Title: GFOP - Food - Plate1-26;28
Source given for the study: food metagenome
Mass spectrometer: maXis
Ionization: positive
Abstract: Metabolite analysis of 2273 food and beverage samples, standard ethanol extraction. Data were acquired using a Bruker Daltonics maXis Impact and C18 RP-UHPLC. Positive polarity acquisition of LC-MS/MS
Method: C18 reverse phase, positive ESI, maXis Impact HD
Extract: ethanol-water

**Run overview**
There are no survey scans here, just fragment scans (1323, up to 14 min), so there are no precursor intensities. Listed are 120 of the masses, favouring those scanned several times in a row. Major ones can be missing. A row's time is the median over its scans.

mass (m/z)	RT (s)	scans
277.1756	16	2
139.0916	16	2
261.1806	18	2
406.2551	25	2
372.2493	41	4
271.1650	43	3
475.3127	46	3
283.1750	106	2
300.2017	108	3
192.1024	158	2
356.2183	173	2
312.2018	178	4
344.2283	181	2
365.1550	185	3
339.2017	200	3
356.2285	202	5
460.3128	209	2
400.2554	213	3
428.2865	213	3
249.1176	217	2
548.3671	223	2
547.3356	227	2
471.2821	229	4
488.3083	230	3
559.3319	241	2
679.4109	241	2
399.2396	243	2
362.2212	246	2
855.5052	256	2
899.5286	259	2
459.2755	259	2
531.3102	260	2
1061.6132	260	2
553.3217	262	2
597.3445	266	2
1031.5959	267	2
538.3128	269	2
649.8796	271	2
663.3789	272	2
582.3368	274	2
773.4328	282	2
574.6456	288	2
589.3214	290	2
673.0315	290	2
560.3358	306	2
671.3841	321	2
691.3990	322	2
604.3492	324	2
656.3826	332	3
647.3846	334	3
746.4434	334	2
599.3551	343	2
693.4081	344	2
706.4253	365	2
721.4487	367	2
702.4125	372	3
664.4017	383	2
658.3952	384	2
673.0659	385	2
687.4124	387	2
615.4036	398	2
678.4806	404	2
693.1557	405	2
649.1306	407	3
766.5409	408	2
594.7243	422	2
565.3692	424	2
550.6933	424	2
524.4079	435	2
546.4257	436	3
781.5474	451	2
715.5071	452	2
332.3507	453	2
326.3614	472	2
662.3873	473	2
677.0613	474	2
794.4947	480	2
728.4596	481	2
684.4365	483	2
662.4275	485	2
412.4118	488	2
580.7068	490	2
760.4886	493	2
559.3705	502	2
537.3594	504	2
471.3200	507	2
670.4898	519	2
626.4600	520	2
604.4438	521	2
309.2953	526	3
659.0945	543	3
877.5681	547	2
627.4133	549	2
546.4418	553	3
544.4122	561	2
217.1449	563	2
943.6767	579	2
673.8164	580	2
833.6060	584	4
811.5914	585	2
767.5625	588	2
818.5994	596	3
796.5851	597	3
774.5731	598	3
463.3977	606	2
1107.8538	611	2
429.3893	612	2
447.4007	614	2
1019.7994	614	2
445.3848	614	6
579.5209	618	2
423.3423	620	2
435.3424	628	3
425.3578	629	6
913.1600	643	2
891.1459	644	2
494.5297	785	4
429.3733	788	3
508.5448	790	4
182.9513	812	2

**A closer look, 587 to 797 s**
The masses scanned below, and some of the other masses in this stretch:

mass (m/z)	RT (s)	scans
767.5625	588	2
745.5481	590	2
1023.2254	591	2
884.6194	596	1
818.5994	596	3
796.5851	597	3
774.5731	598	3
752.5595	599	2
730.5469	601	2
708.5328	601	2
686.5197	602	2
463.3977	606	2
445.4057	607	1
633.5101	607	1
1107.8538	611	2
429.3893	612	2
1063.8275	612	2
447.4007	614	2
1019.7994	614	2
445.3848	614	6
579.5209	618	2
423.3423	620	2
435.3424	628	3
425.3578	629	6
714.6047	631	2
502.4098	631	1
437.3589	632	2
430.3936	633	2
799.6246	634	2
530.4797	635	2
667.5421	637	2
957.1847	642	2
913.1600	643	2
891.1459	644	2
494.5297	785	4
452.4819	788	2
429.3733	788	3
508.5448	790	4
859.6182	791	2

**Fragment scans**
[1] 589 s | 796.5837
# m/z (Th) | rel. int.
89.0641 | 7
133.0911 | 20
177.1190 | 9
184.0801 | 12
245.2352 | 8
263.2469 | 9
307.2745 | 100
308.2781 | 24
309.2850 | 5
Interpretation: Composition C45H83NO8P+; not identified further. A better scan would help confirm this.

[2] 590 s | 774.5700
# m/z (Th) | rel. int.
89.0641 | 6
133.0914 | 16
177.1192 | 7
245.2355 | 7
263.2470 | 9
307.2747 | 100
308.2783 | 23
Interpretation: Best ion formula, uncertain: C42H81NO9P+. A better scan would help confirm this.

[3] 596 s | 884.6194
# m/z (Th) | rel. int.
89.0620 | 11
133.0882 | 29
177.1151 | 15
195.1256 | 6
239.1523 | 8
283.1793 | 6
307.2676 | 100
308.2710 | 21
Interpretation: Composition C45H91NO13P+; not identified further. Much of the strong signal is not assigned to this ion.

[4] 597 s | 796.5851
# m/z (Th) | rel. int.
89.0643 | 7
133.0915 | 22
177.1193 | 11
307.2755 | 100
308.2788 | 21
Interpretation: Best ion formula, uncertain: C45H83NO8P+. (p = 0.51)

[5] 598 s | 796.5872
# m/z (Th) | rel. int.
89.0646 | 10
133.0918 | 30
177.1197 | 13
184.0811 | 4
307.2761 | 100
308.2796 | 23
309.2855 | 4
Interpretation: Best ion formula, uncertain: C45H83NO8P+. (p = 0.51)

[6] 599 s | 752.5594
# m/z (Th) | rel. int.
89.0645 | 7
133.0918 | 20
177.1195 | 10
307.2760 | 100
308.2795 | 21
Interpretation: Best ion formula, uncertain: C43H79NO7P+. (p = 0.90) Likely class: Glycerophospholipids. A better scan would help confirm this.

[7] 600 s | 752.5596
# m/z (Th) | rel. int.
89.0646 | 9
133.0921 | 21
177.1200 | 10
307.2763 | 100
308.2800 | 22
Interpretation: Best ion formula, uncertain: C43H79NO7P+. A better scan would help confirm this. (p = 0.90)

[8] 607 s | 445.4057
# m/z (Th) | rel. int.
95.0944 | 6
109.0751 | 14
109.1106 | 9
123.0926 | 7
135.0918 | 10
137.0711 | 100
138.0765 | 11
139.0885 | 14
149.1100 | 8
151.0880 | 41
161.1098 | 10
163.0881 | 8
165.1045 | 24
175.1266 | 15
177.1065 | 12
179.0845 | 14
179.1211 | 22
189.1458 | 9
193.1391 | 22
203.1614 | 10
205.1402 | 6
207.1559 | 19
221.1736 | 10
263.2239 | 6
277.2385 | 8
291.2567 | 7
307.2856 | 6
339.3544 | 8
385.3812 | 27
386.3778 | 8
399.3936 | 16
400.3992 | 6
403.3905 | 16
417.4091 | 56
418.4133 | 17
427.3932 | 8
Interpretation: By mass alone: 135.0918 C8H11N2+, 123.0926 C7H11N2+.

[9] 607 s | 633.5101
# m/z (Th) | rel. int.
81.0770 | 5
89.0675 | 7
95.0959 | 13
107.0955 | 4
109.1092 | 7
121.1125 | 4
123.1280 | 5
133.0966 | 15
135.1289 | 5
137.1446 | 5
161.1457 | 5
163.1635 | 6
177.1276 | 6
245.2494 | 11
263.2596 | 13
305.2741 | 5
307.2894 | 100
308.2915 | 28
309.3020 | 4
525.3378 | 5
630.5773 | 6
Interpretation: Best ion formula, uncertain: C37H70NaO6+. A better scan would help confirm this. Much of the strong signal is not assigned to this ion.

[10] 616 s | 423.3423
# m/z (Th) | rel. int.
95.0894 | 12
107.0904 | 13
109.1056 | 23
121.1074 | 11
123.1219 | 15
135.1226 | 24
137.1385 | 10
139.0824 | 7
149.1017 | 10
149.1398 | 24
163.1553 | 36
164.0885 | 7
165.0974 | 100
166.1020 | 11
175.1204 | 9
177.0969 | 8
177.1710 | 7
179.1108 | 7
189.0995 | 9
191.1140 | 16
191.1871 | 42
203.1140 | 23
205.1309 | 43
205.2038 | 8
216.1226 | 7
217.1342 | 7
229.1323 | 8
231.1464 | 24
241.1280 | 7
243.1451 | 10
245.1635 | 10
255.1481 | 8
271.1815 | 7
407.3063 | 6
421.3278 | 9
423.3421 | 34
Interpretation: By mass alone: 163.1553 C6H19N4O+, 149.1398 C5H17N4O+.

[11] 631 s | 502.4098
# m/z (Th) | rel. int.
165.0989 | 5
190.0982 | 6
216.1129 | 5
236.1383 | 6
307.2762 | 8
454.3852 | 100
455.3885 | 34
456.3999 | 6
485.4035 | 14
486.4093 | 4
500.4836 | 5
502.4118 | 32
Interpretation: Best ion formula, uncertain: C28H56NO6+. This ion alone may not settle the call.

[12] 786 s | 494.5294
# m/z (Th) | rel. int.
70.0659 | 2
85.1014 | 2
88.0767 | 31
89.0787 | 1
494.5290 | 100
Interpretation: Candidate ion formulas, none certain: C33H68NO+ 0.89. The first would be C33H67NO as [M+H]+. Assuming C33H68NO+: fragments: 88.0767 C4H10NO+, 85.1014 C6H13+, 70.0659 C4H8N+.

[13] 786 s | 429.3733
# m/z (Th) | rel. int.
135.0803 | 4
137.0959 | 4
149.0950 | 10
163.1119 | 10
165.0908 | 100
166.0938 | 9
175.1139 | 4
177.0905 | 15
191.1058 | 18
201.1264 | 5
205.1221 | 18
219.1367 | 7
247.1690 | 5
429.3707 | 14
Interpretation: Composition C29H49O2+; not identified further. (p = 0.98).
Assigned peaks:
135.0803 = C9H11O+
137.0959 = C9H13O+
163.1119 = C11H15O+
165.0908 = C10H13O2+
177.0905 = C11H13O2+
205.1221 = C13H17O2+
247.1690 = C16H23O2+
429.3707 = C29H49O2+ precursor
Structure candidates for C29H48O2 [M+H]+, most likely first:
26% Cc1c(C)c2c(c(C)c1O)CCC(C)(C=CCC(C)CCCC(C)CCCC(C)C)O2
74% none of these

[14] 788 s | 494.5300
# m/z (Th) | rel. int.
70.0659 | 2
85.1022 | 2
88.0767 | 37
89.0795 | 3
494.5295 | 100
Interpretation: Candidate ion formulas, none certain: C33H68NO+ 0.85. The first would be C33H67NO as [M+H]+. Assuming C33H68NO+: assigned product ions: 88.0767 C4H10NO+, 85.1022 C6H13+, 70.0659 C4H8N+.

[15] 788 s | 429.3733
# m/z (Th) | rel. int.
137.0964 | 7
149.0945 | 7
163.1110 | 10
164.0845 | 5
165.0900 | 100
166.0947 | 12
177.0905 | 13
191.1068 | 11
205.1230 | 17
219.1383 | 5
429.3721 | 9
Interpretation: Composition C29H49O2+; not identified further.

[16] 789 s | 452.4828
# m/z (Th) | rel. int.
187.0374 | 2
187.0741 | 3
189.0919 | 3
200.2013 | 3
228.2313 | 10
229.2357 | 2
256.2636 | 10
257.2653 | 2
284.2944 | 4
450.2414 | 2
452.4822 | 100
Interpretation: Tentatively N-hexadecyltetradecanamide, CCCCCCCCCCCCCCCCNC(=O)CCCCCCCCCCCCC or a related isomer (C30H61NO, [M+H]+). (p = 0.52).
Assigned peaks:
200.2013 = C12H26NO+
228.2313 = C14H30NO+
256.2636 = C16H34NO+
284.2944 = C18H38NO+
452.4822 = C30H62NO+ precursor
Structure candidates for C30H61NO [M+H]+, most likely first:
25% N-hexadecyltetradecanamide, CCCCCCCCCCCCCCCCNC(=O)CCCCCCCCCCCCC
25% N-octadecyldodecanamide, CCCCCCCCCCCCCCCCCCNC(=O)CCCCCCCCCCC
11% N-tetradecylhexadecanamide, CCCCCCCCCCCCCCCC(=O)NCCCCCCCCCCCCCC
39% none of these

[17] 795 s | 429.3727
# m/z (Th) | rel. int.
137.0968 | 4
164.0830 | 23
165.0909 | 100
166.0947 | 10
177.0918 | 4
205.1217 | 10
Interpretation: C29H49O2+; most likely C29H48O2 as [M+H]+. No structure assigned. (p = 0.81).
Assigned peaks:
137.0968 = C9H13O+
164.0830 = C10H12O2+•
165.0909 = C10H13O2+
177.0918 = C11H13O2+
205.1217 = C13H17O2+
Structure candidates for C29H48O2 [M+H]+, most likely first:
19% Cc1c(C)c2c(c(C)c1O)CCC(C)(C=CCC(C)CCCC(C)CCCC(C)C)O2
5% Cc1c(C)c2c(c(C)c1O)CCC(C)(CCCC(C)CCCC(C)CCC1CC1C)O2
4% C=C(C)C(CCC(C)CCCC(C)C)CCC1(C)CCc2c(C)c(O)c(C)c(C)c2O1
3% CCCCCCCCCCCCCC=CCC1(C)CCc2c(C)c(O)c(C)c(C)c2O1
69% none of these

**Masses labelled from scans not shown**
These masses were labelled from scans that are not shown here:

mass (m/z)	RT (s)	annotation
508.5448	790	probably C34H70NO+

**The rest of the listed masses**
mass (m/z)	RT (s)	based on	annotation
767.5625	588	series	likely a PEG-type polymer or detergent, one of a series with steps of C2H4O
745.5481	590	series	likely a PEG-type polymer or detergent, one of a series with steps of C2H4O
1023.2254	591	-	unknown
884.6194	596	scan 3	probably C45H91NO13P+ (the spectrum may be mixed)
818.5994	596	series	likely a PEG-type polymer or detergent, one of a series with steps of C2H4O
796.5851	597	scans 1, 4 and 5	probably C45H83NO8P+, in a PEG-type series, so probably a contaminant
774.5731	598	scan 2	tentatively C42H81NO9P+, in a PEG-type series, so probably a contaminant
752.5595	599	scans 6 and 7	tentatively C43H79NO7P+, in a PEG-type series, so probably a contaminant
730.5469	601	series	likely a PEG-type polymer or detergent, one of a series with steps of C2H4O
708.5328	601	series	likely a PEG-type polymer or detergent, one of a series with steps of C2H4O
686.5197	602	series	likely a PEG-type polymer or detergent, one of a series with steps of C2H4O
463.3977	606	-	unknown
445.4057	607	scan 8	unknown
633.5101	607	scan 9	tentatively C37H70NaO6+ (the spectrum may be mixed)
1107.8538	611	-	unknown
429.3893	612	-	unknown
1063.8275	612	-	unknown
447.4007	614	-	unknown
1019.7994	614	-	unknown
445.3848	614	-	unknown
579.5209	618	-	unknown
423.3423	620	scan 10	unknown
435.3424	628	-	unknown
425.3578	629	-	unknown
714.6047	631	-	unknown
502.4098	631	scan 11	tentatively C28H56NO6+
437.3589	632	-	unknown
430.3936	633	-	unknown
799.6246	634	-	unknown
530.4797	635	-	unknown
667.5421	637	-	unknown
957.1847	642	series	likely a PEG-type polymer or detergent, one of a series with steps of C2H4O
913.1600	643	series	likely a PEG-type polymer or detergent, one of a series with steps of C2H4O
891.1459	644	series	likely a PEG-type polymer or detergent, one of a series with steps of C2H4O
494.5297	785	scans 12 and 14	unknown
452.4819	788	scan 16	tentatively N-hexadecyltetradecanamide or an isomer, C30H61NO [M+H]+
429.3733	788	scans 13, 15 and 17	probably C29H48O2 [M+H]+
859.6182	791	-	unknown